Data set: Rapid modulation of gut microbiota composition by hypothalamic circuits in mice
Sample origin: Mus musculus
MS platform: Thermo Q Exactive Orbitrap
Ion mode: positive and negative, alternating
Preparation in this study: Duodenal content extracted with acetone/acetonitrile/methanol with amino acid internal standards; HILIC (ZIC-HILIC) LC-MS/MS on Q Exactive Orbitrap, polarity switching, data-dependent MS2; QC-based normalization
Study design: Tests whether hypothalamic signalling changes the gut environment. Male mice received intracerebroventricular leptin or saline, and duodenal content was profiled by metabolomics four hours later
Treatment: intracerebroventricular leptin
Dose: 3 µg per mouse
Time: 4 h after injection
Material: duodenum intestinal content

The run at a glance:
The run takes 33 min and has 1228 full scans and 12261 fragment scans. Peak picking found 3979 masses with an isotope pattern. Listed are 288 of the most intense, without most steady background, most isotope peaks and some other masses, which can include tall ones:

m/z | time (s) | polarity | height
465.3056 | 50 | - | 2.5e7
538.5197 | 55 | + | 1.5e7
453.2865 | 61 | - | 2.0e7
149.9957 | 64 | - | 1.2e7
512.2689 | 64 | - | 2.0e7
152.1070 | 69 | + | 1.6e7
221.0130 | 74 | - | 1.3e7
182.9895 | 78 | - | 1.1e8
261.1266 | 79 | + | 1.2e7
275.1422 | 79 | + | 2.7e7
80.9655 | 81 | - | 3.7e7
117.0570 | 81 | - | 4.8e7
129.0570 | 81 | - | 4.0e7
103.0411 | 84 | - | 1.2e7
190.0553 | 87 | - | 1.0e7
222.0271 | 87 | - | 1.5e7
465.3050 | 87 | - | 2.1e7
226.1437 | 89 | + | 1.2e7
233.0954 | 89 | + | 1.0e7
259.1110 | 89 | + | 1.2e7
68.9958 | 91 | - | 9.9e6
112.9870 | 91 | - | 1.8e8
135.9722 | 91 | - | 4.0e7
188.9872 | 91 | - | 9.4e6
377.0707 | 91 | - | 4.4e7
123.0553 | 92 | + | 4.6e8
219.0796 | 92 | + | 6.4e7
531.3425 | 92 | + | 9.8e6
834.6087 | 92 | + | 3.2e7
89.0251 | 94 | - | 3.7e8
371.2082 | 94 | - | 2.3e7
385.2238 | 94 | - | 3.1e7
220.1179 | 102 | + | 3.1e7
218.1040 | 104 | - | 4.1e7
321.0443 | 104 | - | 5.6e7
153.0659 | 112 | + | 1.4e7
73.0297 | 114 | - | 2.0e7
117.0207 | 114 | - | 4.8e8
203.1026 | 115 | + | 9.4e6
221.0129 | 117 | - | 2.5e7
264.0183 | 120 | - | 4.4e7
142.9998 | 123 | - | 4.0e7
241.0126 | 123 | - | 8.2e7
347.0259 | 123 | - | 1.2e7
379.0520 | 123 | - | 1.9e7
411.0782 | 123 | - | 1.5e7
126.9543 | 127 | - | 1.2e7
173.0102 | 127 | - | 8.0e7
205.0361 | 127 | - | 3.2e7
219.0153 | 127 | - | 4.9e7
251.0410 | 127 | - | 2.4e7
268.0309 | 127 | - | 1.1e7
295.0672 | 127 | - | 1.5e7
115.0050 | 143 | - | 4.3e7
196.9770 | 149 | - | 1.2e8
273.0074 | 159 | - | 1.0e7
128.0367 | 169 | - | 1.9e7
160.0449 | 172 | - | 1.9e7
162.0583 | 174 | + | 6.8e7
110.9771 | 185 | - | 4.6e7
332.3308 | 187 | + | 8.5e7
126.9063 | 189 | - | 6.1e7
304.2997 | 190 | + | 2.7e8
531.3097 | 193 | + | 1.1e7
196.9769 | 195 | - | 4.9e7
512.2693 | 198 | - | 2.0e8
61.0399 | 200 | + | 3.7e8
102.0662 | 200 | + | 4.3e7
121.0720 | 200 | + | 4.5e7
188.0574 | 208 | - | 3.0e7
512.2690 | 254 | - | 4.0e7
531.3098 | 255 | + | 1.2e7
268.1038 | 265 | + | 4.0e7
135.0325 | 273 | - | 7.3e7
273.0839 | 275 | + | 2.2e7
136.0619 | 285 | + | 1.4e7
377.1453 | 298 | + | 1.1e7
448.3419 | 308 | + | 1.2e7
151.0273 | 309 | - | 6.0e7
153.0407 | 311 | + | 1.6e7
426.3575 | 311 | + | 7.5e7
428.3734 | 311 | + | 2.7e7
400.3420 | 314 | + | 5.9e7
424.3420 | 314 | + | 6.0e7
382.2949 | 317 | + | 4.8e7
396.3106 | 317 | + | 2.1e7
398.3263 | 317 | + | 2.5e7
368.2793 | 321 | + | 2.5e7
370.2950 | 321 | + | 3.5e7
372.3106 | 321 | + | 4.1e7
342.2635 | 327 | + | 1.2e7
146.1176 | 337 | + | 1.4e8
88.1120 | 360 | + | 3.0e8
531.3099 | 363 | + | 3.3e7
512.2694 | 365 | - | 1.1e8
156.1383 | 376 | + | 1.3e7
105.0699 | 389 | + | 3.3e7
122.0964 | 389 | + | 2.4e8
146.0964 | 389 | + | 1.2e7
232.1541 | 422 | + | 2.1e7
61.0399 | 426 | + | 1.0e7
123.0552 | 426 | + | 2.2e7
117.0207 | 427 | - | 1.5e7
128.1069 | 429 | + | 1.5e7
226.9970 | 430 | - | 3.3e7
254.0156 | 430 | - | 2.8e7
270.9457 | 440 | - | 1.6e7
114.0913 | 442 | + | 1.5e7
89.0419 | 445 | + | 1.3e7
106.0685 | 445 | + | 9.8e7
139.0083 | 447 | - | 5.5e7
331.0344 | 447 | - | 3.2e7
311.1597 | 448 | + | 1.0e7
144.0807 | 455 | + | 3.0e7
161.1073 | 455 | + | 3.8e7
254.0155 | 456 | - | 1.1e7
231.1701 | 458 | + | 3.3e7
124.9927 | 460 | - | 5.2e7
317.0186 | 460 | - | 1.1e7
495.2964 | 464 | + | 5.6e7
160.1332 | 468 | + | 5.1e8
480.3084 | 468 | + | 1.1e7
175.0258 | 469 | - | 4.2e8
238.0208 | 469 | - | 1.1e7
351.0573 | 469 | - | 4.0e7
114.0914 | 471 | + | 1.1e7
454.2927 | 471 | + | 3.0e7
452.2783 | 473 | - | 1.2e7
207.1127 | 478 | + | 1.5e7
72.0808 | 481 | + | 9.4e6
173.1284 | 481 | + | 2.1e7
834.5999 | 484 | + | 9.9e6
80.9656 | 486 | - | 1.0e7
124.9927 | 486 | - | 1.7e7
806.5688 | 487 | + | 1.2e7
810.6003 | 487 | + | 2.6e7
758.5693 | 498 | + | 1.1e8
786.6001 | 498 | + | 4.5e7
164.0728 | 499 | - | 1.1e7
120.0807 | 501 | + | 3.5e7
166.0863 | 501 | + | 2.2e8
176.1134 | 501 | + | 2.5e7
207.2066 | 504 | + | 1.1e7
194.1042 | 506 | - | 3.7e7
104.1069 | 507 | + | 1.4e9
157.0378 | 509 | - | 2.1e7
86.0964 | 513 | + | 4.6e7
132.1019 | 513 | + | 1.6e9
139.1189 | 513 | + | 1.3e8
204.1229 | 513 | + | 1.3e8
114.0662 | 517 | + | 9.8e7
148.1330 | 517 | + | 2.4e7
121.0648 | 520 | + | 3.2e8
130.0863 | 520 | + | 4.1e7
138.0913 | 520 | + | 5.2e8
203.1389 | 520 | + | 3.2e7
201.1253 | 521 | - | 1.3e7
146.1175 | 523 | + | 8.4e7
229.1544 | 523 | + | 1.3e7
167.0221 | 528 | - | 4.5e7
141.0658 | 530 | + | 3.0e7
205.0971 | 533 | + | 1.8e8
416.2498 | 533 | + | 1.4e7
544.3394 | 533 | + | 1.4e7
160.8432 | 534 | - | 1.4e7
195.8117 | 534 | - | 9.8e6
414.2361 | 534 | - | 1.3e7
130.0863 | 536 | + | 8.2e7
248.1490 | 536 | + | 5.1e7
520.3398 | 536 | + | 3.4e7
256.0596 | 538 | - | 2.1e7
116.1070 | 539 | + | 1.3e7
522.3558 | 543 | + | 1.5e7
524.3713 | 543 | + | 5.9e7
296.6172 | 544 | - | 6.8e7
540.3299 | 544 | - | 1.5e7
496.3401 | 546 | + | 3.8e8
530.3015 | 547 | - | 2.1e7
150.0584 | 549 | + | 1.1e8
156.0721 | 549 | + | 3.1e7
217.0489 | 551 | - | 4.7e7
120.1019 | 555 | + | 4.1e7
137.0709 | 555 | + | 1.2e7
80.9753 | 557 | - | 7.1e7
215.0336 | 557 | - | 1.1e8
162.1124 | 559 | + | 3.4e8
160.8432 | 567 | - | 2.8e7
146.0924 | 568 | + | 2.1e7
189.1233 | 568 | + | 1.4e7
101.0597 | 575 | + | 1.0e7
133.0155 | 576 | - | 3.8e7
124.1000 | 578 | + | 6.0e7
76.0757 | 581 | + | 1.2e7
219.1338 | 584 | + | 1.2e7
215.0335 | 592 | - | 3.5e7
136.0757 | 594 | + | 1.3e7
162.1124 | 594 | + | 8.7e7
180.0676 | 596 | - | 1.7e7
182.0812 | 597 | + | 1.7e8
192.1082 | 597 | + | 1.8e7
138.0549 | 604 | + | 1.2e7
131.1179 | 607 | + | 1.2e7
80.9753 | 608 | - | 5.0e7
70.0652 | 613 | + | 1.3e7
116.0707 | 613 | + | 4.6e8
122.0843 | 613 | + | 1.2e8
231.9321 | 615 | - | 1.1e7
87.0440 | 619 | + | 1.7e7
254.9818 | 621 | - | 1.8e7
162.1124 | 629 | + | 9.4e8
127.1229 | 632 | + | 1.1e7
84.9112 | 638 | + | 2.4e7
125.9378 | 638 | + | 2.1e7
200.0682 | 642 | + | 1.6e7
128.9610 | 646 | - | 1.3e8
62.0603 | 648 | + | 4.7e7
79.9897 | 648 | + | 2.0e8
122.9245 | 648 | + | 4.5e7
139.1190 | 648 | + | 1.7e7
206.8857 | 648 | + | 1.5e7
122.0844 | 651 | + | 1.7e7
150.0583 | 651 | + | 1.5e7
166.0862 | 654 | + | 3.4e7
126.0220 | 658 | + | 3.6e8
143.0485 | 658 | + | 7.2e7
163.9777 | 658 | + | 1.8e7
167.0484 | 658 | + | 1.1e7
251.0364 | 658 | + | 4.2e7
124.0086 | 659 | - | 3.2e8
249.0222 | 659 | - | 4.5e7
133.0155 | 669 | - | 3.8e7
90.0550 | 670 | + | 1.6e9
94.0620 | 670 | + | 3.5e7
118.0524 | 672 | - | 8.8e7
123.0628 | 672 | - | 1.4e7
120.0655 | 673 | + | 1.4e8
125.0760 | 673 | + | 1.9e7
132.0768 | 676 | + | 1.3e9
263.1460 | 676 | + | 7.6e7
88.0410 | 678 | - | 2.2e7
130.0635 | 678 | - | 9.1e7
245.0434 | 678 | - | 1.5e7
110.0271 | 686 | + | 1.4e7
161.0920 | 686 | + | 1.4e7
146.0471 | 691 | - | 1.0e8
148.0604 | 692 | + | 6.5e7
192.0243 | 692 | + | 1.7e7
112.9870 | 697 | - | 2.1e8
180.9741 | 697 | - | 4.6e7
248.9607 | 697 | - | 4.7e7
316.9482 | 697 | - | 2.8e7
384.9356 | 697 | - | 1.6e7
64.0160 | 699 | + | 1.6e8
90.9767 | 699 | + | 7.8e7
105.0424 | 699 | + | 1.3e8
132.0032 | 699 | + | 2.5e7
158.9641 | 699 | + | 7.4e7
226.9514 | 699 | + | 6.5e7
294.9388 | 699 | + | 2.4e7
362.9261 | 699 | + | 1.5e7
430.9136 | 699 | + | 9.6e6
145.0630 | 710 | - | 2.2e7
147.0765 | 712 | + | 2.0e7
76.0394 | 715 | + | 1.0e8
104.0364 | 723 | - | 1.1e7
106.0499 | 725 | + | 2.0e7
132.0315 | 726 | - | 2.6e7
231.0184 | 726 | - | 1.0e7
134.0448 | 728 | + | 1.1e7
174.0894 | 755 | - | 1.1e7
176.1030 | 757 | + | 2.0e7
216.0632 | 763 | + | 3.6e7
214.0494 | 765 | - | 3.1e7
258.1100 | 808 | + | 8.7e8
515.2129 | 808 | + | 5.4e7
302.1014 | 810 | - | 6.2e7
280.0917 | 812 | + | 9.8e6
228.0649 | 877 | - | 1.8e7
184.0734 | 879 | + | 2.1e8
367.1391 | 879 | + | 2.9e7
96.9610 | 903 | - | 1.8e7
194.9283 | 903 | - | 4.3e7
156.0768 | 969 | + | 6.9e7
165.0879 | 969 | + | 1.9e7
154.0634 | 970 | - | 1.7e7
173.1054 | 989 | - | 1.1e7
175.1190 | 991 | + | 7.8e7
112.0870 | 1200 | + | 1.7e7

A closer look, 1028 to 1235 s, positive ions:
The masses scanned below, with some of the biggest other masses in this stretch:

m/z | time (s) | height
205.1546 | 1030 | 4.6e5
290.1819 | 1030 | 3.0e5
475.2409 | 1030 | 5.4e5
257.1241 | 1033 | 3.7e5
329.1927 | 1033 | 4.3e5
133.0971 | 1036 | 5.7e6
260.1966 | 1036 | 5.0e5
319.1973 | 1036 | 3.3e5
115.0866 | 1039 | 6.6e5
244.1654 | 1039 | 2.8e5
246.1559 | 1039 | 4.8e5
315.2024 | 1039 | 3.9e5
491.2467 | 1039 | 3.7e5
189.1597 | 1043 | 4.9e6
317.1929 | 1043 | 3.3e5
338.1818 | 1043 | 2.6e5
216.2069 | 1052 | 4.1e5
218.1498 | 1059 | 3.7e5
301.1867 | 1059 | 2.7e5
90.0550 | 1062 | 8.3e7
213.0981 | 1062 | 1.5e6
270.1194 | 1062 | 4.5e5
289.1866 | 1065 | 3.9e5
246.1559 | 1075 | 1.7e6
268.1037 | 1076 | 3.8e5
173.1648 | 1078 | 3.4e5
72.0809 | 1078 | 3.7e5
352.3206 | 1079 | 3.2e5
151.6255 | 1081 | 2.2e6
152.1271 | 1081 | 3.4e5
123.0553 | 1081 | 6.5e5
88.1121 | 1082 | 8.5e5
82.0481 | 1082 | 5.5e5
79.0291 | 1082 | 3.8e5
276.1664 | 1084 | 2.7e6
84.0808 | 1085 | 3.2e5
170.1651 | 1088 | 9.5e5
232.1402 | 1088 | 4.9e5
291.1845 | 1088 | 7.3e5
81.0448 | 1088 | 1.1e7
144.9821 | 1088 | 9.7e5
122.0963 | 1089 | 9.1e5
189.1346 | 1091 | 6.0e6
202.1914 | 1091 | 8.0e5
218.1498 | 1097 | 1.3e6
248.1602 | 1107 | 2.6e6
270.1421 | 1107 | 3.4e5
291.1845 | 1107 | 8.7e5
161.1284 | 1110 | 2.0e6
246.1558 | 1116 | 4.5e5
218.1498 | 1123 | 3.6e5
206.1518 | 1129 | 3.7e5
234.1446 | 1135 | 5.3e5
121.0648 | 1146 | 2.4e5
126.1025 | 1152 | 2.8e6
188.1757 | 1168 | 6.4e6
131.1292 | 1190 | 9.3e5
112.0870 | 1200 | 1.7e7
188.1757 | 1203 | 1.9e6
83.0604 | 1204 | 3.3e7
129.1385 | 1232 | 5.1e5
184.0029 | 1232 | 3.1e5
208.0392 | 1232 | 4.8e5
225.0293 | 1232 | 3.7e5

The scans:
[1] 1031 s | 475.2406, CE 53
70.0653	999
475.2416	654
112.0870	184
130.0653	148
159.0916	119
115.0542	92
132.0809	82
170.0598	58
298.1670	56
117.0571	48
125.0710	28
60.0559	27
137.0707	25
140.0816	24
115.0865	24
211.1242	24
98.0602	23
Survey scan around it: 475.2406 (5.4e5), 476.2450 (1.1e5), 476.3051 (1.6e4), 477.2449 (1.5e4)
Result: [M+H]+ of C21H30N8O5; a weak lead is NC(=O)CC(NC(=O)C(Cc1c[nH]c2ccccc12)NC(=O)C(N)CCCN=C(N)N)C(=O)O or something close to it. Confidence 0.52.
Annotated peaks:
  m/z 70.0653 C4H8N+
  m/z 112.0870 C5H10N3+
  m/z 115.0542 C9H7+
  m/z 130.0653 C9H8N+
  m/z 132.0809 C9H10N+
  m/z 159.0916 C10H11N2+
  m/z 170.0598 C11H8NO+
  m/z 298.1670 C16H20N5O+
  m/z 475.2416 C21H31N8O5+ precursor
Ranked candidates for C21H30N8O5 [M+H]+:
  NC(=O)CC(NC(=O)C(Cc1c[nH]c2ccccc12)NC(=O)C(N)CCCN=C(N)N)C(=O)O, p=0.40
  not listed, p=0.60

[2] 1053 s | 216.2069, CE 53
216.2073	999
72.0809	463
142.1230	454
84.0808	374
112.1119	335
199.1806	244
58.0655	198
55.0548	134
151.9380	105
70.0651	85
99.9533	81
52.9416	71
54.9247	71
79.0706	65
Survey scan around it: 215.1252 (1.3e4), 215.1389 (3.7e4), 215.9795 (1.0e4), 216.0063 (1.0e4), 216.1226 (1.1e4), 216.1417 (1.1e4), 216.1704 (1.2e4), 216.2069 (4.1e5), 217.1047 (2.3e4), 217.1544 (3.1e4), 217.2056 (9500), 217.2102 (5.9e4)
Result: Ion C11H26N3O+, likely [M+H]+ of C11H25N3O; structure open. Confidence 0.94.
Annotated peaks:
  m/z 55.0548 C4H7+
  m/z 58.0655 C3H8N+
  m/z 70.0651 C4H8N+
  m/z 72.0809 C4H10N+
  m/z 84.0808 C5H10N+
  m/z 112.1119 C7H14N+
  m/z 142.1230 C8H16NO+ (C3H10N2 lost)
  m/z 199.1806 C11H23N2O+ (NH3 lost)
  m/z 216.2073 C11H26N3O+ precursor
Ranked candidates for C11H25N3O [M+H]+:
  CC(C)C(=O)NCCCCNCCCN (in silico), p=0.08
  CCCC(=O)NCCCCNCCCN (in silico), p=0.04
  not listed, p=0.88

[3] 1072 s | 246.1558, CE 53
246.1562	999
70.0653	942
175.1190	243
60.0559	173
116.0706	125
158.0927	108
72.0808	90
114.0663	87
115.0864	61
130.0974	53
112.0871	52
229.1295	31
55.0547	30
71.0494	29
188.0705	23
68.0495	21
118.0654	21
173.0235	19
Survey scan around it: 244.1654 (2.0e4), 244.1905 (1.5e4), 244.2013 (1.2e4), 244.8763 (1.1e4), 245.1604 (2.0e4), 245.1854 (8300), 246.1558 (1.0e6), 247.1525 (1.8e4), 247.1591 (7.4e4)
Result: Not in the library, but it fragments like Valylarginine (CC(C)C(N)C(=O)NC(CCCN=C(N)N)C(=O)O) offset by -28.0313 = -C2H4. Formula C9H19N5O3, [M+H]+. The scaffold is a hypothesis.
Annotated peaks:
  m/z 55.0547 C4H7+
  m/z 70.0653 C4H8N+
  m/z 72.0808 C4H10N+
  m/z 112.0871 C5H10N3+
  m/z 114.0663 C4H8N3O+
  m/z 115.0864 C5H11N2O+
  m/z 116.0706 C5H10NO2+
  m/z 130.0974 C5H12N3O+
  m/z 158.0927 C6H12N3O2+ (C3H8N2O lost)
  m/z 175.1190 C6H15N4O2+ (C3H5NO lost)
  m/z 229.1295 C9H17N4O3+ (NH3 lost)
  m/z 246.1562 C9H20N5O3+ precursor

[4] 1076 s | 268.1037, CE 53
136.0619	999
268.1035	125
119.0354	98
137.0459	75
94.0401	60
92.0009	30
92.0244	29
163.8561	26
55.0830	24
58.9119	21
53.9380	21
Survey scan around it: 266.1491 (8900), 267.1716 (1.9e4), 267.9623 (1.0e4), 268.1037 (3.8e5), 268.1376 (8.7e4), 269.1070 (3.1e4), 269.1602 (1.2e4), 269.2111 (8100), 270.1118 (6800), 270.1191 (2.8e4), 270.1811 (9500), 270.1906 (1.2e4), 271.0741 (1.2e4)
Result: [M+H]+ of C10H13N5O4, probably Adenosine, Nc1ncnc2c1ncn2C1OC(CO)C(O)C1O. Confidence 0.84.
Annotated peaks:
  m/z 94.0401 C4H4N3+
  m/z 119.0354 C5H3N4+
  m/z 136.0619 C5H6N5+ protonated adenine
  m/z 137.0459 C5H5N4O+
  m/z 268.1035 C10H14N5O4+ precursor
Ranked candidates for C10H13N5O4 [M+H]+:
  Adenosine, Nc1ncnc2c1ncn2C1OC(CO)C(O)C1O, p=0.84
  not listed, p=0.16

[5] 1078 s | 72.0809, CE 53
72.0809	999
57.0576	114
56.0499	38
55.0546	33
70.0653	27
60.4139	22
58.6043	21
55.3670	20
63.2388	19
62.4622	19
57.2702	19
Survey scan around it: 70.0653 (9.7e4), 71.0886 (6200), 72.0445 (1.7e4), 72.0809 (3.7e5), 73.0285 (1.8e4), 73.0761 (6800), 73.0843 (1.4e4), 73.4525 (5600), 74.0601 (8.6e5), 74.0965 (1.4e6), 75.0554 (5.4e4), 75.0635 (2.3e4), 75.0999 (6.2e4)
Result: The ion is C4H10N+. Possibly formed in the source. Confidence 1.00.
Annotated peaks:
  m/z 55.0546 C4H7+ (NH3 lost)
  m/z 56.0499 C3H6N+ (CH4 lost)
  m/z 72.0809 C4H10N+ precursor

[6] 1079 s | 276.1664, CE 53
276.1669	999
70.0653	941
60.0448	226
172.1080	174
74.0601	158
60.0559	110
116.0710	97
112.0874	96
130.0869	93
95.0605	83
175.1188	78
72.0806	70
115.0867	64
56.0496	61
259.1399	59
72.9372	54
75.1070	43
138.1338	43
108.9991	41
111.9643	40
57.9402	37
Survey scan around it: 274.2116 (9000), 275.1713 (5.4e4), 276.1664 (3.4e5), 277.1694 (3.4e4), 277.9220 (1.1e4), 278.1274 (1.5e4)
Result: Ion C10H22N5O4+, likely [M+H]+ of C10H21N5O4; structure open. Confidence 0.93.
Annotated peaks:
  m/z 56.0496 C3H6N+
  m/z 60.0448 C2H6NO+
  m/z 70.0653 C4H8N+
  m/z 72.0806 C4H10N+
  m/z 74.0601 C3H8NO+
  m/z 95.0605 C5H7N2+
  m/z 112.0874 C5H10N3+
  m/z 115.0867 C5H11N2O+
  m/z 116.0710 C5H10NO2+
  m/z 130.0869 C6H12NO2+
  m/z 172.1080 C7H14N3O2+
  m/z 175.1188 C6H15N4O2+
  m/z 259.1399 C10H19N4O4+ (NH3 lost)
  m/z 276.1669 C10H22N5O4+ precursor

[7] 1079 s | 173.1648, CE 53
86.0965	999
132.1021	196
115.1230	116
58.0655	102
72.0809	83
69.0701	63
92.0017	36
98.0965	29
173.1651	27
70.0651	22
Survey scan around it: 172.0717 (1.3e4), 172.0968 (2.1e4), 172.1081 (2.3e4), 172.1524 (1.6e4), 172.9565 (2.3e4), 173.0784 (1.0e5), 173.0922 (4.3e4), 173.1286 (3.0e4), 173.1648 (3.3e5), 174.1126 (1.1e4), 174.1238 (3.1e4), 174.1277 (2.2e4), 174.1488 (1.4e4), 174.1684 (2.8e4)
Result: Ion C9H21N2O+, likely [M+H]+ of C9H20N2O; structure open. Confidence 0.85.
Annotated peaks:
  m/z 58.0655 C3H8N+
  m/z 69.0701 C5H9+
  m/z 72.0809 C4H10N+
  m/z 86.0965 C5H12N+ (C4H9NO lost)
  m/z 115.1230 C6H15N2+ (C3H6O lost)
  m/z 173.1651 C9H21N2O+ precursor
Ranked candidates for C9H20N2O [M+H]+:
  CC(=O)CC(C)NCCCCN, p=0.28
  not listed, p=0.72

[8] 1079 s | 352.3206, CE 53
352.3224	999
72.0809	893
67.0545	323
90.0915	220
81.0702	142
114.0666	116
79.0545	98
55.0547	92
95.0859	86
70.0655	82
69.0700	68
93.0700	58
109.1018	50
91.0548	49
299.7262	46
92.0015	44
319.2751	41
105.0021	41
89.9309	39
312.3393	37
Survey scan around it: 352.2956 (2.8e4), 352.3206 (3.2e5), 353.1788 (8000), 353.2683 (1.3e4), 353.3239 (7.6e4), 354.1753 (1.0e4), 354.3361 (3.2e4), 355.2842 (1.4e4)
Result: [M+H]+ of C22H41NO2; a weak lead is 2-(dimethylamino)ethyl (9Z,12Z)-octadeca-9,12-dienoate, CCCCCC=CCC=CCCCCCCCC(=O)OCCN(C)C or something close to it. Confidence 0.55.
Annotated peaks:
  m/z 55.0547 C4H7+
  m/z 67.0545 C5H7+
  m/z 69.0700 C5H9+
  m/z 70.0655 C4H8N+
  m/z 72.0809 C4H10N+
  m/z 79.0545 C6H7+
  m/z 81.0702 C6H9+
  m/z 90.0915 C4H12NO+
  m/z 91.0548 C7H7+
  m/z 93.0700 C7H9+
  m/z 95.0859 C7H11+
  m/z 109.1018 C8H13+
  m/z 352.3224 C22H42NO2+ precursor

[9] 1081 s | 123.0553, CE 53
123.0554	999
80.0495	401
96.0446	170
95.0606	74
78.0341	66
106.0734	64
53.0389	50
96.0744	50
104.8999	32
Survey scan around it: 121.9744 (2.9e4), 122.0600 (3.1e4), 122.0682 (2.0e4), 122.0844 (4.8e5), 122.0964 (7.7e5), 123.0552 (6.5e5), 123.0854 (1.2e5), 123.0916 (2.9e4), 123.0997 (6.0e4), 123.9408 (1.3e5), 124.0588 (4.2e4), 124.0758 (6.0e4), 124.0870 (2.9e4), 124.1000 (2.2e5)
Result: [M+H]+ of C6H6N2O; best candidate, uncertain: Nicotinamide, NC(=O)c1cccnc1. Confidence 0.63.
Annotated peaks:
  m/z 53.0389 C4H5+ (C2H2N2O lost)
  m/z 78.0341 C5H4N+ (CH3NO lost)
  m/z 80.0495 C5H6N+ (HNCO lost)
  m/z 95.0606 C5H7N2+ (CO lost)
  m/z 96.0446 C5H6NO+ (HCN lost)
  m/z 123.0554 C6H7N2O+ precursor
Ranked candidates for C6H6N2O [M+H]+:
  Nicotinamide, NC(=O)c1cccnc1, p=0.63
  not listed, p=0.37

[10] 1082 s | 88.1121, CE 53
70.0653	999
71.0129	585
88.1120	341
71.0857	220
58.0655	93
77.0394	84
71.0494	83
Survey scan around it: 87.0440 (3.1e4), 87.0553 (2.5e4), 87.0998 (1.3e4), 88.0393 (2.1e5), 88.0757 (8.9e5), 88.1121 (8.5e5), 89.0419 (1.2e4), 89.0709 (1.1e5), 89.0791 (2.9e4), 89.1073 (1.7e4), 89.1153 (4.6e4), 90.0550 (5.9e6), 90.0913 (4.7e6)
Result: The ion is C5H14N+. The spectrum may be mixed.

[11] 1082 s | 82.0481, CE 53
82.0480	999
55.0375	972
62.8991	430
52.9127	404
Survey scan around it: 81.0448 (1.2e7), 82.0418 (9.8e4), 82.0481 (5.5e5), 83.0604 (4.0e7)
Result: The ion is C4H5N2+. What was isolated is the M+1 isotope of that ion.

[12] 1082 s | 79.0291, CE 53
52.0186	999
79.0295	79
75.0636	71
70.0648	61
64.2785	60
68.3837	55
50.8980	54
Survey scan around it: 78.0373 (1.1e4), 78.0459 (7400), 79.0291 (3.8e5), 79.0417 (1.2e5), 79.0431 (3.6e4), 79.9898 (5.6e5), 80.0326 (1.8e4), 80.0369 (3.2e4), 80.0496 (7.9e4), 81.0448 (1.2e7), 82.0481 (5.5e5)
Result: Ion C4H3N2+, likely [M+H]+ of C4H2N2; structure open. Confidence 0.83.
Annotated peaks:
  m/z 52.0186 C3H2N+ (HCN lost)
  m/z 79.0295 C4H3N2+ precursor

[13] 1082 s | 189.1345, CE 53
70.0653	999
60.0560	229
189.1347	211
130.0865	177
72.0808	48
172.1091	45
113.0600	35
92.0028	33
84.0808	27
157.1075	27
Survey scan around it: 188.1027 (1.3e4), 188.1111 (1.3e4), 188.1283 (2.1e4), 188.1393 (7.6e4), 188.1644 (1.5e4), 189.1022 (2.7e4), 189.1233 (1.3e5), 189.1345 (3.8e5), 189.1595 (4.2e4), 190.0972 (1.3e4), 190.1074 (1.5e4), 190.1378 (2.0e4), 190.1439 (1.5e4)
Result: Likely Arginine methyl ester, COC(=O)C(N)CCCN=C(N)N or a close isomer (C7H16N4O2, [M+H]+). Confidence 0.81. Likely class: Carboxylic acids and derivatives.
Annotated peaks:
  m/z 70.0653 C4H8N+
  m/z 72.0808 C4H10N+
  m/z 130.0865 C6H12NO2+ (CH5N3 lost)
  m/z 172.1091 C7H14N3O2+ (NH3 lost)
  m/z 189.1347 C7H17N4O2+ precursor

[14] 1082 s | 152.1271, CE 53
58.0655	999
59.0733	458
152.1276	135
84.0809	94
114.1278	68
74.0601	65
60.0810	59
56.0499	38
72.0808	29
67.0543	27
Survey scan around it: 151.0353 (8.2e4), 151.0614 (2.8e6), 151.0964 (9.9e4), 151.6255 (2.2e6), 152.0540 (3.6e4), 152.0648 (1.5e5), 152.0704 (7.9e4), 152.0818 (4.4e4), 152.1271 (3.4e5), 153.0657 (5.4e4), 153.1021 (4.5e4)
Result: Fragments with one fitting formula: 114.1278 C7H16N+, 60.0810 C3H10N+. No confident formula. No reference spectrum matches. The spectrum may be mixed.

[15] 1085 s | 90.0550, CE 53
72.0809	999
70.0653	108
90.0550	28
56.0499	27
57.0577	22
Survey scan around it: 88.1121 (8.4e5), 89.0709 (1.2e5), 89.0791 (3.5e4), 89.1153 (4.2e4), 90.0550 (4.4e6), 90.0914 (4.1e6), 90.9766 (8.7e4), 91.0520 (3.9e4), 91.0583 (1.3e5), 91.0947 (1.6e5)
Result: The ion is C3H8NO2+. Much of the strong signal is not assigned to this ion.

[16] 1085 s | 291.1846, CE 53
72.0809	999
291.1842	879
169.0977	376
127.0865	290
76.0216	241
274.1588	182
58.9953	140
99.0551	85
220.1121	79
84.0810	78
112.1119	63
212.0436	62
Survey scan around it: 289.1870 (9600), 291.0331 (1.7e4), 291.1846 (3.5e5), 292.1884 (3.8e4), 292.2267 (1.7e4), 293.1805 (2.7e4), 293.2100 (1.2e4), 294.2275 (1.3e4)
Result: Losses from the precursor: NH3 to 274.1588. Fragments with one fitting formula: 127.0865 C6H11N2O+, 112.1119 C7H14N+, 99.0551 C4H7N2O+, 84.0810 C5H10N+, 72.0809 C4H10N+. Candidate ion formulas, none certain: C12H27N4O2S+, score 0.23. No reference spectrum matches.

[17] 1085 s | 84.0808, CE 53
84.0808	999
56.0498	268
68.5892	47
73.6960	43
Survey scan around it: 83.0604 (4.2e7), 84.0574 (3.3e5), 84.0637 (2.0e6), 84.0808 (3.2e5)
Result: Ion C5H10N+, likely [M+H]+ of C5H9N; structure open. This scan alone may not settle the call. Confidence 0.82. The spectrum may be mixed.
Annotated peaks:
  m/z 56.0498 C3H6N+ (C2H4 lost)
  m/z 84.0808 C5H10N+ precursor
Ranked candidates for C5H9N [M+H]+:
  Pentanenitrile, CCCCC#N, p=0.29
  2-Methylbutyronitrile, CCC(C)C#N, p=0.05
  not listed, p=0.66

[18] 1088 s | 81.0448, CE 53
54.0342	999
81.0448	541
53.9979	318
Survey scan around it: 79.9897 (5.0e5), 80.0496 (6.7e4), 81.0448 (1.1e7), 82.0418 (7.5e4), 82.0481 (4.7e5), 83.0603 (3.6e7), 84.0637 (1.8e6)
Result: Ion C4H5N2+, likely [M+H]+ of C4H4N2; structure open. Confidence 0.88.
Annotated peaks:
  m/z 54.0342 C3H4N+ (HCN lost)
  m/z 81.0448 C4H5N2+ precursor
Ranked candidates for C4H4N2 [M+H]+:
  Pyrimidine, c1cncnc1, p=0.29
  Pyridazine, c1ccnnc1, p=0.07
  Pyrazine, c1cnccn1, p=0.07
  not listed, p=0.57

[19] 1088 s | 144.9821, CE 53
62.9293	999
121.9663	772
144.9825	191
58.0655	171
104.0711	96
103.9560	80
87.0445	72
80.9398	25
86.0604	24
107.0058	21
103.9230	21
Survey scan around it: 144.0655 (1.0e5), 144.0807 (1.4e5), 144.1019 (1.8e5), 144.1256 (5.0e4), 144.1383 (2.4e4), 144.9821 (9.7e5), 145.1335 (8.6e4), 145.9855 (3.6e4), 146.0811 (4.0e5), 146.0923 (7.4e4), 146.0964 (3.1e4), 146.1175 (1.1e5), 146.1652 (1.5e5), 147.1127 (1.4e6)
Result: Likely inorganic or metal-containing ion. This scan alone may not settle the call. Confidence 0.78.

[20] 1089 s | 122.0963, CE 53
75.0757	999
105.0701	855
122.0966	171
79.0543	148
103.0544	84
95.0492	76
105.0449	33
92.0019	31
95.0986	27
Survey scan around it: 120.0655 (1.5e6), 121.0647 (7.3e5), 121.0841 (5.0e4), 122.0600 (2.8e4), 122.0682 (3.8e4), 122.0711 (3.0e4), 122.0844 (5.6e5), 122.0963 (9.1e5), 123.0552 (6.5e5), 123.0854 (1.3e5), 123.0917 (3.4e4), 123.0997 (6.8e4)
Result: The ion is C8H12N+. Confidence 1.00.
Annotated peaks:
  m/z 79.0543 C6H7+ (C2H5N lost)
  m/z 105.0701 C8H9+ (NH3 lost)
  m/z 122.0966 C8H12N+ precursor

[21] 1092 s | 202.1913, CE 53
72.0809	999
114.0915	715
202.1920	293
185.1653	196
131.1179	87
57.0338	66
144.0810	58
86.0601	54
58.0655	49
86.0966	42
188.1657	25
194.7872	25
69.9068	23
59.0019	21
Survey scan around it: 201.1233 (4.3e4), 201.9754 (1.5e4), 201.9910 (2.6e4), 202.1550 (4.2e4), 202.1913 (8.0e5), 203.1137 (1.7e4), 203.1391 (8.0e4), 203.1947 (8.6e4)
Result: [M+H]+ of C10H23N3O, probably N-[4-(4-aminobutylamino)butyl]acetamide, CC(=O)NCCCCNCCCCN. Confidence 0.71. Likely class: Carboximidic acids and derivatives.
Annotated peaks:
  m/z 57.0338 C3H5O+
  m/z 58.0655 C3H8N+
  m/z 72.0809 C4H10N+ from *CCCCN
  m/z 86.0601 C4H8NO+ from *CCNC(C)=O
  m/z 86.0966 C5H12N+
  m/z 114.0915 C6H12NO+ from *CCCCNC(C)=O
  m/z 131.1179 C6H15N2O+ from *NCCCCNC(C)=O
  m/z 185.1653 C10H21N2O+ (NH3 lost)
  m/z 202.1920 C10H24N3O+ precursor
Ranked candidates for C10H23N3O [M+H]+:
  N-[4-(4-aminobutylamino)butyl]acetamide, CC(=O)NCCCCNCCCCN, p=0.71
  not listed, p=0.29

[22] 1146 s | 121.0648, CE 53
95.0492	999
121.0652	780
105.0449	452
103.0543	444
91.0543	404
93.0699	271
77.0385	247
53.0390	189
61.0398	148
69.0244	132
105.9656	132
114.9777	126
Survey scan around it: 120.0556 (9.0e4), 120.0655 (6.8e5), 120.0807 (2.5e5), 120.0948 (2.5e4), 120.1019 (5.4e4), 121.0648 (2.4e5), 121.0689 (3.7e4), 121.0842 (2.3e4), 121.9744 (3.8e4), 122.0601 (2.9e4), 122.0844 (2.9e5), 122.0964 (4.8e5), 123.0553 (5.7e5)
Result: Losses from the precursor: H2O to 103.0543, CO to 93.0699, CH2O to 91.0543. Fragments with one fitting formula: 105.0449 C6H5N2+, 103.0543 C8H7+, 95.0492 C6H7O+, 93.0699 C7H9+, 91.0543 C7H7+, 77.0385 C6H5+, 53.0390 C4H5+. No confident formula. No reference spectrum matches.

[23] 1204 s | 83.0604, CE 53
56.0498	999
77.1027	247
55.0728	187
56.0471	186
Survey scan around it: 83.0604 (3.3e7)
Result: The ion is C4H7N2+. Possibly formed in the source. Confidence 0.99.
Annotated peaks:
  m/z 56.0498 C3H6N+ (HCN lost)

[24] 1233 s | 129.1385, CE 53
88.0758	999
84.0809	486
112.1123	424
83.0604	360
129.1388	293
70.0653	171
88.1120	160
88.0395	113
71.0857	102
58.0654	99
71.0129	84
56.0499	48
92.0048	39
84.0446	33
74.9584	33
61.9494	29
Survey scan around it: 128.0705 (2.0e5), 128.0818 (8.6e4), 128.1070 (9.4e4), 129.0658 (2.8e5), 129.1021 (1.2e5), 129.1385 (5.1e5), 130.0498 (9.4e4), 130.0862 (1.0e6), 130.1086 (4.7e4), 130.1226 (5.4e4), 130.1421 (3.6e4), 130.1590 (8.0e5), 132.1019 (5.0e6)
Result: Ion C7H17N2+, likely [M+H]+ of C7H16N2; structure open.

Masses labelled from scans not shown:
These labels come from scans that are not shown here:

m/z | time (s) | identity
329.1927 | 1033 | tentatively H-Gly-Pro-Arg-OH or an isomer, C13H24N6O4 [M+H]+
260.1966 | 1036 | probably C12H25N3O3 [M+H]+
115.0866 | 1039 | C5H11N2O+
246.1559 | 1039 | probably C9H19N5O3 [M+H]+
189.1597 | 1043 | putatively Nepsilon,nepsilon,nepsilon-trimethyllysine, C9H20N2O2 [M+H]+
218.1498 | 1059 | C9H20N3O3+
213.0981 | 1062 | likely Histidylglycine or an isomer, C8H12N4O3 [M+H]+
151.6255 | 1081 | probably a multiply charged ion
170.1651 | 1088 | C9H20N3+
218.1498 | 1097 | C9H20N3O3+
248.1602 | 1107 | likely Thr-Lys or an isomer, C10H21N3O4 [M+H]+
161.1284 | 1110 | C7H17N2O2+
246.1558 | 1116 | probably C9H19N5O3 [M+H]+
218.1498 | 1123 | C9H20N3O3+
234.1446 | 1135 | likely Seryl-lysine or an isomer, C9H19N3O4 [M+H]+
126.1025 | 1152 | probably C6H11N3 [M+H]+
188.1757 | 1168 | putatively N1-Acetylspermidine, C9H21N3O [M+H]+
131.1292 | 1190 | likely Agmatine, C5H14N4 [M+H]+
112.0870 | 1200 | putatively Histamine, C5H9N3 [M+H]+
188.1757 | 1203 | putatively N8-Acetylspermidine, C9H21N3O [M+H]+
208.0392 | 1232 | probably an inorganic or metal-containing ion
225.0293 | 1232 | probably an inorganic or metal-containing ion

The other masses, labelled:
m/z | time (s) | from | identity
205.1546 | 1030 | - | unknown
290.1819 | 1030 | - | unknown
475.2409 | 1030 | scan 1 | tentatively NC(=O)CC(NC(=O)C(Cc1c[nH]c2ccccc12)NC(=O)C(N)CCCN=C(N)N)C(=O)O or an isomer, C21H30N8O5 [M+H]+
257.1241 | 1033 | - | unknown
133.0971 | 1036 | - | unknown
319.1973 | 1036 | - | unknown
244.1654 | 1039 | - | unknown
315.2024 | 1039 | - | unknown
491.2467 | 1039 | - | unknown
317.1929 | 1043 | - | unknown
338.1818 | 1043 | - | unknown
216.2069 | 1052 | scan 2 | probably C11H25N3O [M+H]+
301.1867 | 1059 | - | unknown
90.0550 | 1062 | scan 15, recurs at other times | probably C3H8NO2+ (the spectrum may be mixed) (perhaps background, or a peak's tail)
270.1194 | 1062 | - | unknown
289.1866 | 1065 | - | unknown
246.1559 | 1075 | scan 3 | probably C9H19N5O3 [M+H]+
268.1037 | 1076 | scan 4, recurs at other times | likely Adenosine, C10H13N5O4 [M+H]+ (perhaps background, or a peak's tail)
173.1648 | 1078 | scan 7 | probably C9H20N2O [M+H]+
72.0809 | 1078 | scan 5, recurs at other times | C4H10N+ (perhaps background, or a peak's tail)
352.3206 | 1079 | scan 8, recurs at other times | tentatively 2-(dimethylamino)ethyl (9Z,12Z)-octadeca-9,12-dienoate or an isomer, C22H41NO2 [M+H]+ (perhaps background, or a peak's tail)
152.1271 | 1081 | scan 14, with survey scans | probably an isotope peak of 151.6255
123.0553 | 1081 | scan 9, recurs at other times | tentatively Nicotinamide, C6H6N2O [M+H]+ (perhaps background, or a peak's tail)
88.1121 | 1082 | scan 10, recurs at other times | probably C5H14N+ (the spectrum may be mixed) (perhaps background, or a peak's tail)
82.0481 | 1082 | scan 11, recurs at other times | perhaps an isotope peak of C4H5N2+ (perhaps background, or a peak's tail)
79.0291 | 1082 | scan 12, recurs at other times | probably C4H2N2 [M+H]+ (perhaps background, or a peak's tail)
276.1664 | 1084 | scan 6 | probably C10H21N5O4 [M+H]+
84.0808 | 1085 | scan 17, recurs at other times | probably C5H9N [M+H]+ (the spectrum may be mixed) (perhaps background, or a peak's tail)
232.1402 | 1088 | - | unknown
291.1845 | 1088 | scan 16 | unknown
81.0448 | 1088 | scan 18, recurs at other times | probably C4H4N2 [M+H]+ (perhaps background, or a peak's tail)
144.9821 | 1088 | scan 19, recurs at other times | probably an inorganic or metal-containing ion (perhaps background, or a peak's tail)
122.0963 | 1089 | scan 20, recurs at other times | C8H12N+ (perhaps background, or a peak's tail)
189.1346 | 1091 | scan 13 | likely Arginine methyl ester or an isomer, C7H16N4O2 [M+H]+
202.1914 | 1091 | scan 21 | likely N-[4-(4-aminobutylamino)butyl]acetamide, C10H23N3O [M+H]+
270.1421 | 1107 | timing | probably [M+Na]+ of the molecule that gives 248.1602 (likely Thr-Lys or an isomer)
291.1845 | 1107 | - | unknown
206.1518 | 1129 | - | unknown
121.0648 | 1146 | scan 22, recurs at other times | unknown (perhaps background, or a peak's tail)
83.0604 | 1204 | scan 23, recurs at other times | C4H7N2+ (perhaps background, or a peak's tail)
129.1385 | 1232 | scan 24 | probably C7H16N2 [M+H]+
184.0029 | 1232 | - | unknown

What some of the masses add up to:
- At 1107 s, 2 masses probably come from one molecule, likely Thr-Lys or an isomer (C10H21N3O4): 248.1602 [M+H]+ and 270.1421 [M+Na]+.